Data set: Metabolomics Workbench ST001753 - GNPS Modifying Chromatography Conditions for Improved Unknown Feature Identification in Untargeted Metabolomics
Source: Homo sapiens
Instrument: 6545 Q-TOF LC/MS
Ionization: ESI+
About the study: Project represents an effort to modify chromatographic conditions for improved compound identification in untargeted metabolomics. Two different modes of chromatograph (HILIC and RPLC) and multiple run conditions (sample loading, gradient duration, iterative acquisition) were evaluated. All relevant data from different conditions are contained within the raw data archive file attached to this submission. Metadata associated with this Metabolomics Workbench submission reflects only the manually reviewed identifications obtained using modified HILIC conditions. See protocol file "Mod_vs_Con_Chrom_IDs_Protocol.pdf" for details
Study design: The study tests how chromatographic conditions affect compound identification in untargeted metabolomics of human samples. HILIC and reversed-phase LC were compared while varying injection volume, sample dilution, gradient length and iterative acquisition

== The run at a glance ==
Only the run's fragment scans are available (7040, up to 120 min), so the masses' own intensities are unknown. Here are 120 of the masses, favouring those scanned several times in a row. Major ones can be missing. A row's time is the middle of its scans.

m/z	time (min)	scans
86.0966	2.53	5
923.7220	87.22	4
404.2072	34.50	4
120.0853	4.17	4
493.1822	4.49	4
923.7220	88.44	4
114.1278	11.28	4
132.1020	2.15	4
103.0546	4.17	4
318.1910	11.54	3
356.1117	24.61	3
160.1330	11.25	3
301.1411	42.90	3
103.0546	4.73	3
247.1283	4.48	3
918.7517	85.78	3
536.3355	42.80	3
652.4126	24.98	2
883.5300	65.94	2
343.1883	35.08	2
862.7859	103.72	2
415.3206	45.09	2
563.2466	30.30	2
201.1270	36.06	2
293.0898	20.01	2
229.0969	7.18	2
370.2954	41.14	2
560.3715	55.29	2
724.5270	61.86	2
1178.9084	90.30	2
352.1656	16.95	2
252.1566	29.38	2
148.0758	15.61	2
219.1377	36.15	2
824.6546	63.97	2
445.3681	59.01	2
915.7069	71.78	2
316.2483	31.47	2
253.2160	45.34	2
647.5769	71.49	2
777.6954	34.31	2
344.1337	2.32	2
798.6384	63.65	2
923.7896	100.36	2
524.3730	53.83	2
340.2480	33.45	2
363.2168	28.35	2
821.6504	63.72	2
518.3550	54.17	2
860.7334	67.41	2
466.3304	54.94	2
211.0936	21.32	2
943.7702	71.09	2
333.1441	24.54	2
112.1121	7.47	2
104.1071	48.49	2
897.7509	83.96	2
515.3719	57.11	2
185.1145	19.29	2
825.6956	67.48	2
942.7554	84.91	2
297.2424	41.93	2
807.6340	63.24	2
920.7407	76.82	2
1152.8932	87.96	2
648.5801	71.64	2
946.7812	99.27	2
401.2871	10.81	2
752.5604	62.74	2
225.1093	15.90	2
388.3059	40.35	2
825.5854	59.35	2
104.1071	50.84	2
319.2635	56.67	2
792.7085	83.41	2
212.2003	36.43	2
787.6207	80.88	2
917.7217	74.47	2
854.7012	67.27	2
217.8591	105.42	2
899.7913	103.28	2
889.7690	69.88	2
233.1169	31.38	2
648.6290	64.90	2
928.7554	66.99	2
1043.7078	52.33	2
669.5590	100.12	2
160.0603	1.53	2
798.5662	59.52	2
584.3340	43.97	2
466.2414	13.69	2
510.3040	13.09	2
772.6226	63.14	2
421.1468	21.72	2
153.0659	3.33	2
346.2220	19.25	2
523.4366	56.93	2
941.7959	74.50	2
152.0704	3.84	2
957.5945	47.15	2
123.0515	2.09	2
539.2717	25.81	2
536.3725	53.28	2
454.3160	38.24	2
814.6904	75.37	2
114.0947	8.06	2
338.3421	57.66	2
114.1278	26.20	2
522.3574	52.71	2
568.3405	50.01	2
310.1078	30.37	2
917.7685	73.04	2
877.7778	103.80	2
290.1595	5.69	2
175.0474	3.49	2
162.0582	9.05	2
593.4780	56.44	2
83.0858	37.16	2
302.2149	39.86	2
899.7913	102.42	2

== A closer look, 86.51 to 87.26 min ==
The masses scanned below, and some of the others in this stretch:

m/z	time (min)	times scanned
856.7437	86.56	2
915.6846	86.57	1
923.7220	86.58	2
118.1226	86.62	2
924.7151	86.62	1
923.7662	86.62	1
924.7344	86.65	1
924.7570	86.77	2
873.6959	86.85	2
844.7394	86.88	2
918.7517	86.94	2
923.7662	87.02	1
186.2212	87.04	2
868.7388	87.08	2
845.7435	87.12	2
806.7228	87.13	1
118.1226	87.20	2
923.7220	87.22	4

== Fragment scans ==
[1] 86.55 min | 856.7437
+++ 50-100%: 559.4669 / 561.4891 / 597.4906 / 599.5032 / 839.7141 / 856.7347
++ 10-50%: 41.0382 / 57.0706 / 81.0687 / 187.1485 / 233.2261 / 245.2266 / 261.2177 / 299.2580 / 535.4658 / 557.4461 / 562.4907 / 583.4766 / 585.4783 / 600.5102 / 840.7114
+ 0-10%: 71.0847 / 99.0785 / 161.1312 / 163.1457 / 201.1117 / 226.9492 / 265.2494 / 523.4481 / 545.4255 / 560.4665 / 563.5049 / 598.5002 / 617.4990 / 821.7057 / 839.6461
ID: Level 3: TG 51:5 | C54H94O6 | [M+NH4]+.
Peak assignments:
  856.7347 C54H98NO6+ (precursor)
  839.7141 C54H95O6+ loss of NH3
  600.5102 C39H68O4+•
  599.5032 C39H67O4+
  598.5002 C35H68NO6+
  561.4891 C36H65O4+
  560.4665 C35H62NO4+
  523.4481 C36H59O2+
  299.2580 C18H35O3+
  245.2266 C18H29+
  233.2261 C17H29+
  201.1117 C10H17O4+
  187.1485 C14H19+
  161.1312 C12H17+
  81.0687 C6H9+
  71.0847 C5H11+
  57.0706 C4H9+
  41.0382 C3H5+

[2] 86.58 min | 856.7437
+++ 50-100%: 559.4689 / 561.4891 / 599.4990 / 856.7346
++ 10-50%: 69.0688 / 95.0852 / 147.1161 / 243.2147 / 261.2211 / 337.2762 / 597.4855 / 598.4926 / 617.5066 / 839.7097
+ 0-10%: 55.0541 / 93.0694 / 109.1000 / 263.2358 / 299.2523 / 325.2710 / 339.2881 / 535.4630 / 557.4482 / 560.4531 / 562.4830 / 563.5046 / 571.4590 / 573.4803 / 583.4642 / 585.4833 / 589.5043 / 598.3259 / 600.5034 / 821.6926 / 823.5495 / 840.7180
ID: [M+NH4]+ of TG 51:5, C54H94O6 (rule-based lipid annotation).
Peak assignments:
  856.7346 C54H98NO6+ (precursor)
  839.7097 C54H95O6+ loss of NH3
  598.4926 C39H66O4+•
  597.4855 C39H65O4+
  562.4830 C35H64NO4+
  561.4891 C36H65O4+
  559.4689 C36H63O4+
  339.2881 C21H39O3+
  337.2762 C24H35N+•
  263.2358 C18H31O+
  261.2211 C18H29O+
  147.1161 C11H15+
  109.1000 C8H13+
  95.0852 C7H11+
  93.0694 C7H9+
  69.0688 C5H9+
  55.0541 C4H7+

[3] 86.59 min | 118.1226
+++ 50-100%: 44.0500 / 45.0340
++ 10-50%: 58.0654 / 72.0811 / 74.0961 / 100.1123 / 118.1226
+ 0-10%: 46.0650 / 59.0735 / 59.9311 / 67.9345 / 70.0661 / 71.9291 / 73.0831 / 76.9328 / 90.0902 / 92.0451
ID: Neutral formula C6H15NO ([M+H]+); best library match N,N-Diethylethanolamine, SMILES CCN(CC)CCO. Compound class: Organic nitrogen compounds > Organonitrogen compounds.
Peak assignments:
  118.1226 C6H16NO+ (precursor)
  100.1123 C6H14N+ loss of H2O
  74.0961 C4H12N+ loss of C2H4O
  72.0811 C4H10N+ loss of C2H6O
  58.0654 C3H8N+ loss of C3H8O
  46.0650 C2H8N+ loss of C4H8O
  45.0340 C2H5O+ loss of C4H11N
  44.0500 C2H6N+ loss of C4H10O

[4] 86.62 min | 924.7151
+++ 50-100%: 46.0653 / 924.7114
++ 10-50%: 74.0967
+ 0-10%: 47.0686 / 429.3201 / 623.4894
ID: Low-mass fragments fit 74.0967 C4H12N+, 46.0653 C2H8N+.

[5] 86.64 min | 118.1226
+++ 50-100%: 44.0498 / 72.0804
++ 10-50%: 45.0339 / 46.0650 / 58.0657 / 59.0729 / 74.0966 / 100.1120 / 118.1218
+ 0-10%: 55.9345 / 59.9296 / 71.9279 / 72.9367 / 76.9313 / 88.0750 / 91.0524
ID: Level 2: N,N-Diethylethanolamine | C6H15NO | [M+H]+ | CCN(CC)CCO. Class: Organic nitrogen compounds / Organonitrogen compounds.
Peak assignments:
  118.1218 C6H16NO+ (precursor)
  100.1120 C6H14N+ loss of H2O
  74.0966 C4H12N+ loss of C2H4O
  72.0804 C4H10N+ loss of C2H6O
  58.0657 C3H8N+ loss of C3H8O
  46.0650 C2H8N+ loss of C4H8O
  45.0339 C2H5O+ loss of C4H11N
  44.0498 C2H6N+ loss of C4H10O

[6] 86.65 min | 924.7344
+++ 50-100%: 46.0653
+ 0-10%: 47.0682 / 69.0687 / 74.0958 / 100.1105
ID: Low-mass fragments fit 74.0958 C4H12N+, 46.0653 C2H8N+.

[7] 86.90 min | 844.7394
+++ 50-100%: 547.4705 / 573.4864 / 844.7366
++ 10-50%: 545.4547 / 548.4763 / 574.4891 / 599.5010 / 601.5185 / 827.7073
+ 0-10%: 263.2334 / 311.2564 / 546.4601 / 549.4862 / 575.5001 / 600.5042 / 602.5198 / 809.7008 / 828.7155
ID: Level 3: TG 50:4 | C53H94O6 | [M+NH4]+.
Peak assignments:
  844.7366 C53H98NO6+ (precursor)
  827.7073 C53H95O6+ loss of NH3
  601.5185 C39H69O4+
  599.5010 C39H67O4+
  573.4864 C37H65O4+
  547.4705 C35H63O4+
  545.4547 C35H61O4+

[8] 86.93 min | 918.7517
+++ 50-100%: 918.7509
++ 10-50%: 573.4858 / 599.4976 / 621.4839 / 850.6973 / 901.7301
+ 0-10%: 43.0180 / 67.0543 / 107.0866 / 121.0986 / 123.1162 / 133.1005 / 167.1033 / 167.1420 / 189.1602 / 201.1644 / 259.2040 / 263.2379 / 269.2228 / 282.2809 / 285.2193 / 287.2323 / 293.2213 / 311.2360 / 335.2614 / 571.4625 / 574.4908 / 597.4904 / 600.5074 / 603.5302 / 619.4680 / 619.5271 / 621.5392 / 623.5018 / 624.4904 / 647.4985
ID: Lipid: TG 56:9 (C59H96O6, [M+NH4]+).
Peak assignments:
  918.7509 C59H100NO6+ (precursor)
  901.7301 C59H97O6+ loss of NH3
  623.5018 C41H67O4+
  621.4839 C41H65O4+
  619.5271 C39H71O5+
  619.4680 C41H63O4+
  597.4904 C42H63NO+•
  573.4858 C37H65O4+
  335.2614 C24H33N+•
  311.2360 C22H31O+
  259.2040 C18H27O+
  167.1420 C11H19O+
  133.1005 C10H13+
  123.1162 C9H15+
  67.0543 C5H7+
  43.0180 C2H3O+

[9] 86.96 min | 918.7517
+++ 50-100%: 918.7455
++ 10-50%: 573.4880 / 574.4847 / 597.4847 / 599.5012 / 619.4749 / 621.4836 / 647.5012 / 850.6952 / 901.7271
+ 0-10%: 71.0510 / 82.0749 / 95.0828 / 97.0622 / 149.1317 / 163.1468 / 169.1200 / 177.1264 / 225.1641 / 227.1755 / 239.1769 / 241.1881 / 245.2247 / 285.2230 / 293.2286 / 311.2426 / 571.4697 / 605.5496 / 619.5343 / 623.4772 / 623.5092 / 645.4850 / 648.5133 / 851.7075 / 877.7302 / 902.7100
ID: Level 3: TG 56:9 | C59H96O6 | [M+NH4]+. Sum composition; the individual chains are not resolved.
Peak assignments:
  918.7455 C59H100NO6+ (precursor)
  901.7271 C59H97O6+ loss of NH3
  877.7302 C57H97O6+ loss of C2H3N
  851.7075 C55H95O6+ loss of C4H5N
  647.5012 C43H67O4+
  645.4850 C43H65O4+
  623.5092 C37H69NO6+•
  621.4836 C41H65O4+
  605.5496 C39H73O4+
  599.5012 C39H67O4+
  597.4847 C39H65O4+
  573.4880 C37H65O4+
  571.4697 C37H63O4+
  245.2247 C18H29+
  225.1641 C17H21+
  177.1264 C12H17O+
  163.1468 C12H19+
  149.1317 C11H17+

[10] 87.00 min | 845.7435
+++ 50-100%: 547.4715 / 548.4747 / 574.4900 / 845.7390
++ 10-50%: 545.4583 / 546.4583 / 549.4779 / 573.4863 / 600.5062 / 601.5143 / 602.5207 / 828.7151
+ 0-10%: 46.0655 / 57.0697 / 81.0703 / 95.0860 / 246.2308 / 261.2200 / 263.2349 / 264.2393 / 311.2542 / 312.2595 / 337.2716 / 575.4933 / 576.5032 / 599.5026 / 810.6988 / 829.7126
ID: Ion formula probably C53H98NO6+. The selected precursor is its M+1 isotope peak.

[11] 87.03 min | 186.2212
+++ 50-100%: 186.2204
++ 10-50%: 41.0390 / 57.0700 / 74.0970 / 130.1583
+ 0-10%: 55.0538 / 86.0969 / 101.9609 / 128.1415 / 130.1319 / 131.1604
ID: The ion is C12H28N+. Likely class: Organonitrogen compounds.
Peak assignments:
  186.2204 C12H28N+ (precursor)
  130.1583 C8H20N+ loss of C4H8
  74.0970 C4H12N+ loss of C8H16
  57.0700 C4H9+ loss of C8H19N
  55.0538 C4H7+
  41.0390 C3H5+

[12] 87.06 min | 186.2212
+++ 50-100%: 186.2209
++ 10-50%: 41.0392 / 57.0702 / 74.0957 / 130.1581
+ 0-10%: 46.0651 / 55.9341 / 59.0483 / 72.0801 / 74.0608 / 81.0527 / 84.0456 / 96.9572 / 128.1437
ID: The ion is C12H28N+. Likely class: Organonitrogen compounds.
Peak assignments:
  186.2209 C12H28N+ (precursor)
  130.1581 C8H20N+ loss of C4H8
  128.1437 C8H18N+ loss of C4H10
  74.0957 C4H12N+ loss of C8H16
  57.0702 C4H9+ loss of C8H19N
  41.0392 C3H5+

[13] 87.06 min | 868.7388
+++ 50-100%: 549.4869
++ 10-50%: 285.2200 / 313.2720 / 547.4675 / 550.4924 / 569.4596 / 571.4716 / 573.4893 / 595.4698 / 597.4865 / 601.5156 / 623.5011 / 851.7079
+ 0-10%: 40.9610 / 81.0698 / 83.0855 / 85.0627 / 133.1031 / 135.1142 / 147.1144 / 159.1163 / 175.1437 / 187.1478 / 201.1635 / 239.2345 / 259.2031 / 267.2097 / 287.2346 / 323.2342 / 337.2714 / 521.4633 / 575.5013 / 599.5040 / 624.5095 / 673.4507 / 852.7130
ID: Ion formula probably C55H98NO6+.
Peak assignments:
  851.7079 C55H95O6+ loss of NH3
  623.5011 C41H67O4+
  601.5156 C39H69O4+
  599.5040 C39H67O4+
  597.4865 C39H65O4+
  595.4698 C39H63O4+
  575.5013 C37H67O4+
  573.4893 C37H65O4+
  571.4716 C37H63O4+
  549.4869 C35H65O4+
  337.2714 C21H37O3+
  313.2720 C19H37O3+
  285.2200 C20H29O+
  267.2097 C20H27+
  201.1635 C15H21+
  187.1478 C14H19+
  159.1163 C12H15+
  83.0855 C6H11+
  81.0698 C6H9+

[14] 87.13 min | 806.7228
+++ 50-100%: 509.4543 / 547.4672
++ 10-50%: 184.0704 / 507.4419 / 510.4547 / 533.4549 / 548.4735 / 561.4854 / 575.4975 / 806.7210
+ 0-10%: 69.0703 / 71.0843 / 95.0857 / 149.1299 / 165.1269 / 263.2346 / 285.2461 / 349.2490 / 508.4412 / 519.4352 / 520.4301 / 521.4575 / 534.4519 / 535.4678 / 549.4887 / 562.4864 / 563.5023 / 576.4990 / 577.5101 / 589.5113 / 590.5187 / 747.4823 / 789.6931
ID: triacylglycerol; TG 47:2; C50H92O6; [M+NH4]+.
Peak assignments:
  806.7210 C50H96NO6+ (precursor)
  561.4854 C36H65O4+
  549.4887 C35H65O4+
  533.4549 C34H61O4+
  521.4575 C33H61O4+
  509.4543 C32H61O4+
  507.4419 C32H59O4+
  69.0703 C5H9+

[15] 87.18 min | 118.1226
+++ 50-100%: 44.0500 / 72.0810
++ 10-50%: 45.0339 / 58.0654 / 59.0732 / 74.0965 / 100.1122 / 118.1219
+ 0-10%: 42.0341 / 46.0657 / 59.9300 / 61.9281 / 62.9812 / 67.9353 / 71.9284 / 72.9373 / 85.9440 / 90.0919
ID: Putatively N,N-Diethylethanolamine (C6H15NO, [M+H]+): CCN(CC)CCO. Belongs to Organic nitrogen compounds > Organonitrogen compounds.
Peak assignments:
  118.1219 C6H16NO+ (precursor)
  100.1122 C6H14N+ loss of H2O
  74.0965 C4H12N+ loss of C2H4O
  72.0810 C4H10N+ loss of C2H6O
  58.0654 C3H8N+ loss of C3H8O
  46.0657 C2H8N+ loss of C4H8O
  45.0339 C2H5O+ loss of C4H11N
  44.0500 C2H6N+ loss of C4H10O

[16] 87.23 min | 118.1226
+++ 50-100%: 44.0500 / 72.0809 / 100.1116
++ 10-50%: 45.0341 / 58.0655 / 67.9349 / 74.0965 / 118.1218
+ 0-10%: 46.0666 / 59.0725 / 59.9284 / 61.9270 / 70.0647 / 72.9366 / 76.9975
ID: [M+H]+, C6H15NO, CCN(CC)CCO, N,N-Diethylethanolamine [level 2]. (Organonitrogen compounds).
Peak assignments:
  118.1218 C6H16NO+ (precursor)
  100.1116 C6H14N+ loss of H2O
  74.0965 C4H12N+ loss of C2H4O
  72.0809 C4H10N+ loss of C2H6O
  70.0647 C4H8N+
  58.0655 C3H8N+ loss of C3H8O
  45.0341 C2H5O+ loss of C4H11N
  44.0500 C2H6N+ loss of C4H10O

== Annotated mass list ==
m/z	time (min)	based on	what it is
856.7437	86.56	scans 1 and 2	TG 51:5, C54H94O6 [M+NH4]+
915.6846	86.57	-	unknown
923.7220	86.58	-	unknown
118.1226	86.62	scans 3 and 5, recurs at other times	putatively N,N-Diethylethanolamine, C6H15NO [M+H]+, usually a lab contaminant (perhaps background, or a peak's tail)
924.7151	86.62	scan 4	unknown
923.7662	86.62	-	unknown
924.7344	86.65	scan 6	unknown
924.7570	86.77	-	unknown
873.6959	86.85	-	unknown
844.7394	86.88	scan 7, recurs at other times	TG 50:4, C53H94O6 [M+NH4]+ (perhaps background, or a peak's tail)
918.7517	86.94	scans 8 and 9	TG 56:9, C59H96O6 [M+NH4]+
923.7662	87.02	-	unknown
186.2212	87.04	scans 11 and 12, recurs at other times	C12H28N+ (perhaps background, or a peak's tail)
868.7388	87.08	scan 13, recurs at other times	tentatively C55H98NO6+ (perhaps background, or a peak's tail)
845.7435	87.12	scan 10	perhaps an isotope peak of C53H98NO6+
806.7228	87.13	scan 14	TG 47:2, C50H92O6 [M+NH4]+
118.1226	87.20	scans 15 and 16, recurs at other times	putatively N,N-Diethylethanolamine, C6H15NO [M+H]+, usually a lab contaminant (perhaps background, or a peak's tail)
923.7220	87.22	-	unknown